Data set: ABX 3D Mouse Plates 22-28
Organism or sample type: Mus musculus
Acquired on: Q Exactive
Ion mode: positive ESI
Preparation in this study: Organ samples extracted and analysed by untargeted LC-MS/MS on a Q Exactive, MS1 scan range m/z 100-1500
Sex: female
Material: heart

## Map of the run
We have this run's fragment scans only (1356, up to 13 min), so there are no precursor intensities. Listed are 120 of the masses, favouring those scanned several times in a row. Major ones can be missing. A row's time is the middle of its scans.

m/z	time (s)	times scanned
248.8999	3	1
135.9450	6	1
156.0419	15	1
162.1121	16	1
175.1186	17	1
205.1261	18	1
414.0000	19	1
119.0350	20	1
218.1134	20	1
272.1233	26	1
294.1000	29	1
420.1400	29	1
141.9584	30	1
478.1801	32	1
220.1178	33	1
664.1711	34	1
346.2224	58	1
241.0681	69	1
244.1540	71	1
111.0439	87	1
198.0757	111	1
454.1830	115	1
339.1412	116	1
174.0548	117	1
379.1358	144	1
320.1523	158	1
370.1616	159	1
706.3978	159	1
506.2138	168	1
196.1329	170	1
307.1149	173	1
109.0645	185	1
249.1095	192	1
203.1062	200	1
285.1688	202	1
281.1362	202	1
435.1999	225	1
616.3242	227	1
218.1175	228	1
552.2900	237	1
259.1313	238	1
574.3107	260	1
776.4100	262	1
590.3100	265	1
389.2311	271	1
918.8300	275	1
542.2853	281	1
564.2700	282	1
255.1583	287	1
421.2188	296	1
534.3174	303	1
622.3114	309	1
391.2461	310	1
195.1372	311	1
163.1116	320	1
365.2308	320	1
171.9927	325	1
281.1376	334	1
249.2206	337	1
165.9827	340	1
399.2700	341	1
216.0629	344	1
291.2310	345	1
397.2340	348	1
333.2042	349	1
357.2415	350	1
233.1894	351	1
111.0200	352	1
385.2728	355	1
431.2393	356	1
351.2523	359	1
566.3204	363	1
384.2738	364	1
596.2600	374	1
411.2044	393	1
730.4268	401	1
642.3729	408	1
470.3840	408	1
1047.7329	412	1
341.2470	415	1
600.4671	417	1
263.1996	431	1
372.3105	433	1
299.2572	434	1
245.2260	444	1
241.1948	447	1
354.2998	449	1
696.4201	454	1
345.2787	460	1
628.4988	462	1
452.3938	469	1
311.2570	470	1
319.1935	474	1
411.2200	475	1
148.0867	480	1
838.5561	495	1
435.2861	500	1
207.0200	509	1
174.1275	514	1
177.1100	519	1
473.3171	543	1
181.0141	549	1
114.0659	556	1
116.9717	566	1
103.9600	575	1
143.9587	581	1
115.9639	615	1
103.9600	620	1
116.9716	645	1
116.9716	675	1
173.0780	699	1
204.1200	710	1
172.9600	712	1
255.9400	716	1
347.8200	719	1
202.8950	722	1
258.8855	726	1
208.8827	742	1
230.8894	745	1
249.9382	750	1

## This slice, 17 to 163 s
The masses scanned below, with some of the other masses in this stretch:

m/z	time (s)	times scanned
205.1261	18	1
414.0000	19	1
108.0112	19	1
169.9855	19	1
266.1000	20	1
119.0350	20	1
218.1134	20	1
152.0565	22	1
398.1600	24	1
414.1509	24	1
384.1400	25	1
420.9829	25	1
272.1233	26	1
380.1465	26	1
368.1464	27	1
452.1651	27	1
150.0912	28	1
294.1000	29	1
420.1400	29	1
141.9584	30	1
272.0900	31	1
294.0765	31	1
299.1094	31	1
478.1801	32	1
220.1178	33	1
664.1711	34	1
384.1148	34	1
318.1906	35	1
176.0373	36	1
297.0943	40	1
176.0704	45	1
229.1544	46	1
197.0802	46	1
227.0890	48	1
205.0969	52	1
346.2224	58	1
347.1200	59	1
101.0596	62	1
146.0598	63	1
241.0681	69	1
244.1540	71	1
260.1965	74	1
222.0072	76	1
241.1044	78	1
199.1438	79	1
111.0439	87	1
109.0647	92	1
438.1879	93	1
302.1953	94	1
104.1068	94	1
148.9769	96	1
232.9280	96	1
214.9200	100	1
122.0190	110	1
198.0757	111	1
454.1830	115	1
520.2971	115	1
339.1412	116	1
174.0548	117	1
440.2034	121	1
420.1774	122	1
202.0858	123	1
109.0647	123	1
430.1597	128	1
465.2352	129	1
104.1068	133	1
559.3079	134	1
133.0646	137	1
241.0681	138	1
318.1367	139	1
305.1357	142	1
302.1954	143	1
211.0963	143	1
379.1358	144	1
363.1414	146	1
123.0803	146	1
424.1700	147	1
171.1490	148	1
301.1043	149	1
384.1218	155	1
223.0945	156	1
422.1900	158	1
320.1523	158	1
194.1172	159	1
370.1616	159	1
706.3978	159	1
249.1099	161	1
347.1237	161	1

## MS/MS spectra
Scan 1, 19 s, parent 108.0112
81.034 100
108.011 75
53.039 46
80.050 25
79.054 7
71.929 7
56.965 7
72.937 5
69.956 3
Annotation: Composition C2H6NO2S+; not identified further. This ion alone may not settle the call.

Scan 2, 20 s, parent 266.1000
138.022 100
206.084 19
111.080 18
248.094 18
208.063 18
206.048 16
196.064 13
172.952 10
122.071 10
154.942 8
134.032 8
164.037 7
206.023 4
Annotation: Small ions: 122.071 C6H8N3+, 111.080 C7H11O+.

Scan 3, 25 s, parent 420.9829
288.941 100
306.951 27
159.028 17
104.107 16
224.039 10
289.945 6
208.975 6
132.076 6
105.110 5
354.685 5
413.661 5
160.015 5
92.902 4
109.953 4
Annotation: Reads as inorganic or metal-containing ion.

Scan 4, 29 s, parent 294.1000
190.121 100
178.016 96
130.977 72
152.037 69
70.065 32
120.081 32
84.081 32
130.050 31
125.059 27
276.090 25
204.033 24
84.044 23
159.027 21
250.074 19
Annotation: Ion formula probably C11H20NO6S+. This scan alone may not settle the call.
Assigned peaks: 276.090 = C11H18NO5S+ (loss of H2O) | 250.074 = C9H16NO5S+ (loss of C2H4O) | 204.033 = C7H10NO4S+ (loss of C4H10O2) | 178.016 = C5H8NO4S+ | 152.037 = C4H10NO3S+ | 130.050 = C5H8NO3+ | 125.059 = C7H9O2+ | 120.081 = C8H10N+ | 84.081 = C5H10N+ | 84.044 = C4H6NO+ | 70.065 = C4H8N+

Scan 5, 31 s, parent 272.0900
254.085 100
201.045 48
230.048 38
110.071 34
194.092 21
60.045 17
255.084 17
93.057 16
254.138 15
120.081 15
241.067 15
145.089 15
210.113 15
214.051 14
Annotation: Small ions: 120.081 C8H10N+, 110.071 C5H8N3+, 60.045 C2H6NO+. Commonly read as 120.081 (phenylalanine immonium), 110.071 (histidine immonium), though other structures fit.

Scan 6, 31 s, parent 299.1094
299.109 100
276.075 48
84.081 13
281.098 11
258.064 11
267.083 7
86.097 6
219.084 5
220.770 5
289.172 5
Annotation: Precursor loses H2O to 281.098, CH4O to 267.083. Small ions: 86.097 C5H12N+, 84.081 C5H10N+. Commonly read as 84.081 (lysine or pipecolate immonium), though other structures fit.

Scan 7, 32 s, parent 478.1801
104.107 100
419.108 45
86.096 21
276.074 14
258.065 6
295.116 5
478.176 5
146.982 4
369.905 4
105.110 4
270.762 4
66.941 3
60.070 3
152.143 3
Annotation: Ranked ion formulas (unconfirmed): C18H34NNaO10P+, score 0.45. Precursor loses C3H9N to 419.108. Small ions: 104.107 C5H14NO+, 86.096 C5H12N+. Commonly read as 104.107 (choline), 86.096 (leucine or isoleucine immonium), though other structures fit.

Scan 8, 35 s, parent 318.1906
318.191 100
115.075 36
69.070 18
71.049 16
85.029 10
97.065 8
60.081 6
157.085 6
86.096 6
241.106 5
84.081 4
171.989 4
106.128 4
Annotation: Composition C15H28NO6+; not identified further.
Assigned peaks: 318.191 = C15H28NO6+ precursor | 157.085 = C8H13O3+ | 115.075 = C6H11O2+ | 97.065 = C6H9O+ | 86.096 = C5H12N+ | 85.029 = C4H5O2+ | 84.081 = C5H10N+ | 71.049 = C4H7O+ | 69.070 = C5H9+ | 60.081 = C3H10N+

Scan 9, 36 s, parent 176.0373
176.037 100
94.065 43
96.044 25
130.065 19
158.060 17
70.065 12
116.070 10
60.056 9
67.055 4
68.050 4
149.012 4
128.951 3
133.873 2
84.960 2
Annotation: C6H10NO3S+; most likely C6H9NO3S as [M+H]+. No structure assigned.
Assigned peaks: 176.037 = C6H10NO3S+ precursor | 116.070 = C5H10NO2+ (loss of COS) | 96.044 = C5H6NO+ (loss of CH4O2S) | 94.065 = C6H8N+ (loss of H2O3S) | 70.065 = C4H8N+ | 68.050 = C4H6N+ | 67.055 = C5H7+

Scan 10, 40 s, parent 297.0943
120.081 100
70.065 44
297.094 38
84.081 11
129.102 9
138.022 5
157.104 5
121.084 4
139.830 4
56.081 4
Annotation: Ranked ion formulas (unconfirmed): C10H13N6O5+, score 0.11. Small ions: 129.102 C6H13N2O+, 120.081 C8H10N+, 84.081 C5H10N+, 70.065 C4H8N+. Commonly read as 120.081 (phenylalanine immonium), 70.065 (proline immonium), though other structures fit.

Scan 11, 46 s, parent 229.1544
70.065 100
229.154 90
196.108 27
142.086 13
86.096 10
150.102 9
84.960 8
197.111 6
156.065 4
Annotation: Composition C11H21N2O3+; not identified further.
Assigned peaks: 229.154 = C11H21N2O3+ precursor | 142.086 = C7H12NO2+ (loss of C4H9NO) | 86.096 = C5H12N+ | 70.065 = C4H8N+

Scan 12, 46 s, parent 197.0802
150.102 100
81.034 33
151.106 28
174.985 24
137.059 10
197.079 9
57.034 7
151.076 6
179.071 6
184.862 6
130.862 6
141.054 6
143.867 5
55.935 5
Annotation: Ion formula probably C10H13O4+. This ion alone may not settle the call. Much of the strong signal is not assigned to this ion.

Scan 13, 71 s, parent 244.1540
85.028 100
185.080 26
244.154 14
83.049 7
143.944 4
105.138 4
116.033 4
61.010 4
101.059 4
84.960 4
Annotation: Composition C12H22NO4+; not identified further.
Assigned peaks: 244.154 = C12H22NO4+ precursor | 185.080 = C9H13O4+ (loss of C3H9N) | 85.028 = C4H5O2+ | 83.049 = C5H7O+

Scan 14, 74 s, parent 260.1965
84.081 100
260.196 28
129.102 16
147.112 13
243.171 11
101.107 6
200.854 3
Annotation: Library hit: H-Lys-Leu-OH; C12H25N3O3; [M+H]+; CC(C)CC(NC(=O)C(N)CCCCN)C(=O)O. No standard was run, so an isomer is possible.
Assigned peaks: 260.196 = C12H26N3O3+ precursor | 243.171 = C12H23N2O3+ (loss of NH3) | 147.112 = C6H15N2O2+ | 129.102 = C6H13N2O+ | 101.107 = C5H13N2+ | 84.081 = C5H10N+

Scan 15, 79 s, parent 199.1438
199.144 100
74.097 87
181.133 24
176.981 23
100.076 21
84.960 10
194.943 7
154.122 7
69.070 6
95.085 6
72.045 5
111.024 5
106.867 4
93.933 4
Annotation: Composition C10H19N2O2+; not identified further.
Assigned peaks: 199.144 = C10H19N2O2+ precursor | 181.133 = C10H17N2O+ (loss of H2O) | 154.122 = C9H16NO+ (loss of CH3NO) | 100.076 = C5H10NO+ (loss of C5H9NO) | 95.085 = C7H11+ | 74.097 = C4H12N+ | 72.045 = C3H6NO+ | 69.070 = C5H9+

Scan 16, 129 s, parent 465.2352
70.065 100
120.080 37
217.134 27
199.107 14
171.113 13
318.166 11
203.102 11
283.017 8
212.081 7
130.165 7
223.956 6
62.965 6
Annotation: C22H33N4O7+; most likely C22H32N4O7 as [M+H]+. No structure assigned. This scan alone may not settle the call.
Ranked candidates for C22H32N4O7 [M+H]+: 17% CC(O)C(NC(=O)C(NC(=O)C1CCCN1C(=O)C(N)Cc1ccccc1)C(C)O)C(=O)O (in silico) | 83% none of these
Assigned peaks: 318.166 = C13H24N3O6+ | 217.134 = C13H17N2O+ | 212.081 = C12H10N3O+ | 203.102 = C8H15N2O4+ | 199.107 = C9H15N2O3+ | 171.113 = C8H15N2O2+ | 120.080 = C8H10N+ | 70.065 = C4H8N+

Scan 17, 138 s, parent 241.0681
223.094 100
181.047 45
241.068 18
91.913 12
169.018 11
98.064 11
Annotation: Ion formula probably C9H14NaO6+.

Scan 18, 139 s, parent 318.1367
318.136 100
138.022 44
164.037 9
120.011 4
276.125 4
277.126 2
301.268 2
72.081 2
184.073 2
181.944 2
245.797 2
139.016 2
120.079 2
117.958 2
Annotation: Ranked ion formulas (unconfirmed): C14H24NO5S+, score 0.48.

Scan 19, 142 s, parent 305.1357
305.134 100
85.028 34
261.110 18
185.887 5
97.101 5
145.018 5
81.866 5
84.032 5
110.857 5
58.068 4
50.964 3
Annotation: Small ions: 97.101 C7H13+, 85.028 C4H5O2+.

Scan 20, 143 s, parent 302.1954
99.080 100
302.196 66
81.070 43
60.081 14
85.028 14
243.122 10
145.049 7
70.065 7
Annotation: C15H28NO5+; most likely C15H27NO5 as [M+H]+. No structure assigned.
Ranked candidates for C15H27NO5 [M+H]+: 12% CC1CCCC(CC(=O)OC(CC(=O)[O-])C[N+](C)(C)C)O1 (in silico) | 3% CCC1CCC(CC(=O)OC(CC(=O)[O-])C[N+](C)(C)C)O1 (in silico) | 85% none of these
Assigned peaks: 302.196 = C15H28NO5+ precursor | 243.122 = C12H19O5+ (loss of C3H9N) | 145.049 = C6H9O4+ | 99.080 = C6H11O+ | 85.028 = C4H5O2+ | 81.070 = C6H9+ | 70.065 = C4H8N+ | 60.081 = C3H10N+

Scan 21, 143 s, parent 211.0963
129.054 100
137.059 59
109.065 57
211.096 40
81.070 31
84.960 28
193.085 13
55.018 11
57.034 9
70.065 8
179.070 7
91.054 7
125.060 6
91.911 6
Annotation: Composition C11H15O4+; not identified further.
Assigned peaks: 211.096 = C11H15O4+ precursor | 193.085 = C11H13O3+ (loss of H2O) | 179.070 = C10H11O3+ (loss of CH4O) | 137.059 = C8H9O2+ (loss of C3H6O2) | 129.054 = C6H9O3+ (loss of C5H6O) | 125.060 = C7H9O2+ (loss of C4H6O2) | 109.065 = C7H9O+ | 91.054 = C7H7+ | 81.070 = C6H9+ | 57.034 = C3H5O+ | 55.018 = C3H3O+

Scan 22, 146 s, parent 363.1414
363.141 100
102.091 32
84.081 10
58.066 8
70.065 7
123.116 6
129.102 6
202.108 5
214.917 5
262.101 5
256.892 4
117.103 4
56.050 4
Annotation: Small ions: 129.102 C6H13N2O+, 123.116 C9H15+, 117.103 C5H13N2O+, 102.091 C5H12NO+, 84.081 C5H10N+, 70.065 C4H8N+, 58.066 C3H8N+. Commonly read as 84.081 (lysine or pipecolate immonium), 70.065 (proline immonium), though other structures fit.

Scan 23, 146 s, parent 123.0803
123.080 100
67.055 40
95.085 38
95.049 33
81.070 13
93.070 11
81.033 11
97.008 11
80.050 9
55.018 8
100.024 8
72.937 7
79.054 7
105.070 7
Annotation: Composition C8H11O+; not identified further.
Assigned peaks: 123.080 = C8H11O+ precursor | 105.070 = C8H9+ (loss of H2O) | 95.085 = C7H11+ (loss of CO) | 95.049 = C6H7O+ (loss of C2H4) | 93.070 = C7H9+ (loss of CH2O) | 81.070 = C6H9+ (loss of C2H2O) | 81.033 = C5H5O+ (loss of C3H6) | 79.054 = C6H7+ (loss of C2H4O) | 67.055 = C5H7+ (loss of C3H4O) | 55.018 = C3H3O+ (loss of C5H8)

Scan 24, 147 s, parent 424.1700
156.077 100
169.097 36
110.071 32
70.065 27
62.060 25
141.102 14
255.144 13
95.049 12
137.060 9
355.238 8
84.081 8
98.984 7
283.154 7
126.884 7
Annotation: Ranked ion formulas (unconfirmed): C19H26N3O8+, score 0.44. Small ions: 169.097 C8H13N2O2+, 156.077 C6H10N3O2+, 141.102 C7H13N2O+, 137.060 C8H9O2+, 110.071 C5H8N3+, 95.049 C6H7O+, 84.081 C5H10N+, 70.065 C4H8N+, 62.060 C2H8NO+. Commonly read as 110.071 (histidine immonium), 70.065 (proline immonium), though other structures fit.

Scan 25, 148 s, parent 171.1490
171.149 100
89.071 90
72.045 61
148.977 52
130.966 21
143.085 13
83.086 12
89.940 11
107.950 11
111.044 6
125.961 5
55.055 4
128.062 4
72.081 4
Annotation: [M+H]+ of C9H18N2O; best candidate, uncertain: 3-Cyclohexyl-1,1-dimethylurea, CN(C)C(=O)NC1CCCCC1.
Ranked candidates for C9H18N2O [M+H]+: 58% 3-Cyclohexyl-1,1-dimethylurea, CN(C)C(=O)NC1CCCCC1 | 42% none of these
Assigned peaks: 171.149 = C9H19N2O+ precursor | 89.071 = C3H9N2O+ (loss of C6H10) | 83.086 = C6H11+ (loss of C3H8N2O) | 72.081 = C4H10N+ (loss of C5H9NO) | 72.045 = C3H6NO+ (loss of C6H13N) | 55.055 = C4H7+

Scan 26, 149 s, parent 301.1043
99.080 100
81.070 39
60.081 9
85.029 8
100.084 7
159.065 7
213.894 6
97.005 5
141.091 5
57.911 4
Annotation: Ranked ion formulas (unconfirmed): C10H22O8P+, score 0.59; C15H18NaO5+, score 0.19. If right, neutral C10H21O8P, [M+H]+. Under C10H22O8P+: fragments: 159.065 C7H11O4+, 141.091 C8H13O2+, 99.080 C6H11O+, 97.005 CH6O3P+, 85.029 C4H5O2+, 81.070 C6H9+.

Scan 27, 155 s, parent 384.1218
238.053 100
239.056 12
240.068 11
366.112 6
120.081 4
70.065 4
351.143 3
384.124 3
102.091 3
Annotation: C16H22N3O6S+; most likely C16H21N3O6S as [M+H]+. No structure assigned.
Assigned peaks: 384.124 = C16H22N3O6S+ precursor | 366.112 = C16H20N3O5S+ (loss of H2O) | 240.068 = C11H14NO3S+ | 238.053 = C11H12NO3S+ | 120.081 = C8H10N+

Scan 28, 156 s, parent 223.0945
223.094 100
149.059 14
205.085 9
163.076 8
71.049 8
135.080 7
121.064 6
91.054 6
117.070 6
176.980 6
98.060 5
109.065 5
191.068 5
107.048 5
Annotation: Ion formula probably C10H16NaO4+.
Assigned peaks: 223.094 = C10H16NaO4+ precursor | 191.068 = C9H12NaO3+ (loss of CH4O) | 163.076 = C10H11O2+ | 149.059 = C9H9O2+ | 135.080 = C9H11O+ | 121.064 = C8H9O+ | 117.070 = C9H9+ | 109.065 = C7H9O+ | 107.048 = C7H7O+ | 91.054 = C7H7+ | 71.049 = C4H7O+

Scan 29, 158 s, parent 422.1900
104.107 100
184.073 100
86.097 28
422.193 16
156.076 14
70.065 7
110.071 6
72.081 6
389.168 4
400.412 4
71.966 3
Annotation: Small ions: 156.076 C6H10N3O2+, 110.071 C5H8N3+, 104.107 C5H14NO+, 86.097 C5H12N+, 72.081 C4H10N+, 70.065 C4H8N+. Commonly read as 104.107 (choline), though other structures fit.

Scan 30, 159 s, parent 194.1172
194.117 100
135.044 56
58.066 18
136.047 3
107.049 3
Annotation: [M]+ of C11H16NO2; best candidate, uncertain: (4-carboxyphenyl)methyl-trimethylazanium, C[N+](C)(C)Cc1ccc(C(=O)O)cc1.
Ranked candidates for C11H16NO2 [M]+: 57% (4-carboxyphenyl)methyl-trimethylazanium, C[N+](C)(C)Cc1ccc(C(=O)O)cc1 | 6% (3-carboxyphenyl)methyl-trimethylazanium, C[N+](C)(C)Cc1cccc(C(=O)O)c1 | 37% none of these
Assigned peaks: 194.117 = C11H16NO2+ precursor | 135.044 = C8H7O2+ (loss of C3H9N) | 107.049 = C7H7O+ (loss of C4H9NO) | 58.066 = C3H8N+

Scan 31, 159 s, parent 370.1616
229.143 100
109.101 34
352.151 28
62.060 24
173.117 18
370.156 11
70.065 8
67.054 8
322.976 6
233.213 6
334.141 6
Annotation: C14H29NO8P+; most likely C14H28NO8P as [M+H]+. No structure assigned.
Assigned peaks: 352.151 = C14H27NO7P+ (loss of H2O) | 334.141 = C14H25NO6P+ (loss of 2 H2O) | 229.143 = C12H21O4+ | 173.117 = C9H17O3+ | 109.101 = C8H13+ | 70.065 = C4H8N+ | 67.054 = C5H7+ | 62.060 = C2H8NO+

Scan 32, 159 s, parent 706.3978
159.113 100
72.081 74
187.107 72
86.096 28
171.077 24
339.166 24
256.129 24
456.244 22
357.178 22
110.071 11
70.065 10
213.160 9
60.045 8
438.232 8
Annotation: Ion formula probably C30H56N7O12+. This scan alone may not settle the call.
Ranked candidates for C30H55N7O12 [M+H]+: 11% CC(C)CC(NC(=O)C(NC(=O)C(CO)NC(=O)C(NC(=O)C(NC(=O)C(N)CO)C(C)C)C(C)O)C(C)C)C(=O)NC(C(=O)O)C(C)O (in silico) | 89% none of these
Assigned peaks: 438.232 = C19H36NO10+ | 256.129 = C11H18N3O4+ | 213.160 = C11H21N2O2+ | 187.107 = C8H15N2O3+ | 171.077 = C7H11N2O3+ | 159.113 = C7H15N2O2+ | 110.071 = C5H8N3+ | 86.096 = C5H12N+ | 72.081 = C4H10N+ | 70.065 = C4H8N+ | 60.045 = C2H6NO+

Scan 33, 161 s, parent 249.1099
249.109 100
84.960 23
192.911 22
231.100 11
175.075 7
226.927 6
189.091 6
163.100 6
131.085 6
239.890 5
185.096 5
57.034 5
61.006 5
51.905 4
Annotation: Reads as inorganic or metal-containing ion. This scan alone may not settle the call.

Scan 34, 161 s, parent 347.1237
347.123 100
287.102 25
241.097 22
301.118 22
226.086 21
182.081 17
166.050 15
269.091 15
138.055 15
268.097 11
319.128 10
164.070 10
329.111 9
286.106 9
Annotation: C17H19N2O6+; most likely C17H18N2O6 as [M+H]+. No structure assigned.
Assigned peaks: 347.123 = C17H19N2O6+ precursor | 319.128 = C16H19N2O5+ (loss of CO) | 301.118 = C16H17N2O4+ (loss of CH2O2) | 287.102 = C15H15N2O4+ (loss of C2H4O2) | 286.106 = C16H16NO4+ (loss of CH3NO2) | 269.091 = C15H13N2O3+ (loss of C2H6O3) | 268.097 = C16H14NO3+ (loss of CH5NO3) | 241.097 = C14H13N2O2+ | 226.086 = C14H12NO2+ | 182.081 = C9H12NO3+ | 166.050 = C8H8NO3+ | 164.070 = C9H10NO2+ | 138.055 = C7H8NO2+

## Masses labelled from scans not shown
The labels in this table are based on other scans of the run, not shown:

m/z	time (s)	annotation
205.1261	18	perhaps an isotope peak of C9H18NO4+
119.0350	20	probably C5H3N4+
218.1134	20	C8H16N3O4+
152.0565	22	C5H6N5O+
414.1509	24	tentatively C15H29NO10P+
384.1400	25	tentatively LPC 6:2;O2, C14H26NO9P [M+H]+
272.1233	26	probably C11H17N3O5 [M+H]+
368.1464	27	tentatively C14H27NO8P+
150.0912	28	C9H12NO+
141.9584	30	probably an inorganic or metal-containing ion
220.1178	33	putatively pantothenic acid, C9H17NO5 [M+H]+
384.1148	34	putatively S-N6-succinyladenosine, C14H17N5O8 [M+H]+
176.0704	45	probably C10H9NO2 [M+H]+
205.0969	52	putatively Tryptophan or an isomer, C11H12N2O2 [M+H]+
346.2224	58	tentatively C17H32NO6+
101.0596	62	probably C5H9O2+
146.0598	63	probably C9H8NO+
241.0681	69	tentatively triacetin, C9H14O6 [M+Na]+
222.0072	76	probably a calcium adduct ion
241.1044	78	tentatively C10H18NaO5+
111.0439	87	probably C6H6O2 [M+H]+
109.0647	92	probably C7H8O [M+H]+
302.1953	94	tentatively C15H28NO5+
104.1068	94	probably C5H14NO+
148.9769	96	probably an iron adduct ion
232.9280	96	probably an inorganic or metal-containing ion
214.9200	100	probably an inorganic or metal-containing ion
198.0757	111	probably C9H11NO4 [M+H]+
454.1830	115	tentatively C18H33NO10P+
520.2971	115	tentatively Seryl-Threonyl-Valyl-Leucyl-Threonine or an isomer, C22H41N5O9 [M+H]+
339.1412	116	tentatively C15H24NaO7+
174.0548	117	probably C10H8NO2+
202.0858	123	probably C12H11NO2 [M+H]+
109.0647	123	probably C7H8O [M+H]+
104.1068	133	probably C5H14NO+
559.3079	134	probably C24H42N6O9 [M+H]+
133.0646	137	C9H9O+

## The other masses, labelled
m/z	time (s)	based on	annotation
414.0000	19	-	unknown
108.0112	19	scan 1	probably C2H6NO2S+
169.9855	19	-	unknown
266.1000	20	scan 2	unknown
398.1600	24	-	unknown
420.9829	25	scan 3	probably an inorganic or metal-containing ion
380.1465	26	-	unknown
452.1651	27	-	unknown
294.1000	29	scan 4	tentatively C11H20NO6S+
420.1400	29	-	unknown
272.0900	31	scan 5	unknown
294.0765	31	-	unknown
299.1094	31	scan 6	unknown
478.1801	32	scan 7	unknown
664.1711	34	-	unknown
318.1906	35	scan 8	C15H28NO6+
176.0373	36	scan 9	probably C6H9NO3S [M+H]+
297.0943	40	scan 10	unknown
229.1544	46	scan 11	C11H21N2O3+
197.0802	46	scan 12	tentatively C10H13O4+ (the spectrum may be mixed)
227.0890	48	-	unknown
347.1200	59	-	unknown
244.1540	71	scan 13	C12H22NO4+
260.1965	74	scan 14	putatively H-Lys-Leu-OH or an isomer, C12H25N3O3 [M+H]+
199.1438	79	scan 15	C10H19N2O2+
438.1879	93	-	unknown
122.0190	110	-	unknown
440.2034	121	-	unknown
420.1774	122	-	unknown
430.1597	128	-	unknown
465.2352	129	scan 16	probably C22H32N4O7 [M+H]+
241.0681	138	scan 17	tentatively C9H14NaO6+
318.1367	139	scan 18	unknown
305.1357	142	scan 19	unknown
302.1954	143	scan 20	probably C15H27NO5 [M+H]+
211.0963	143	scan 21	C11H15O4+
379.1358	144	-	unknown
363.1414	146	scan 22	unknown
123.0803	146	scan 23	C8H11O+
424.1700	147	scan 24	unknown
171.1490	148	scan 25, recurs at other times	tentatively 3-Cyclohexyl-1,1-dimethylurea, C9H18N2O [M+H]+ (perhaps background, or a peak's tail)
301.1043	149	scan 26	unknown
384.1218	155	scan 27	probably C16H21N3O6S [M+H]+
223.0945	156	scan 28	tentatively C10H16NaO4+
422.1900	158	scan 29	unknown
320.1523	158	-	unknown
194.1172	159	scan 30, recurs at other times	tentatively (4-carboxyphenyl)methyl-trimethylazanium, C11H16NO2 [M]+, usually a lab contaminant (perhaps background, or a peak's tail)
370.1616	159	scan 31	probably C14H28NO8P [M+H]+
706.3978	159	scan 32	tentatively C30H56N7O12+
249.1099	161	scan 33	probably an inorganic or metal-containing ion
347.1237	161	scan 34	probably C17H18N2O6 [M+H]+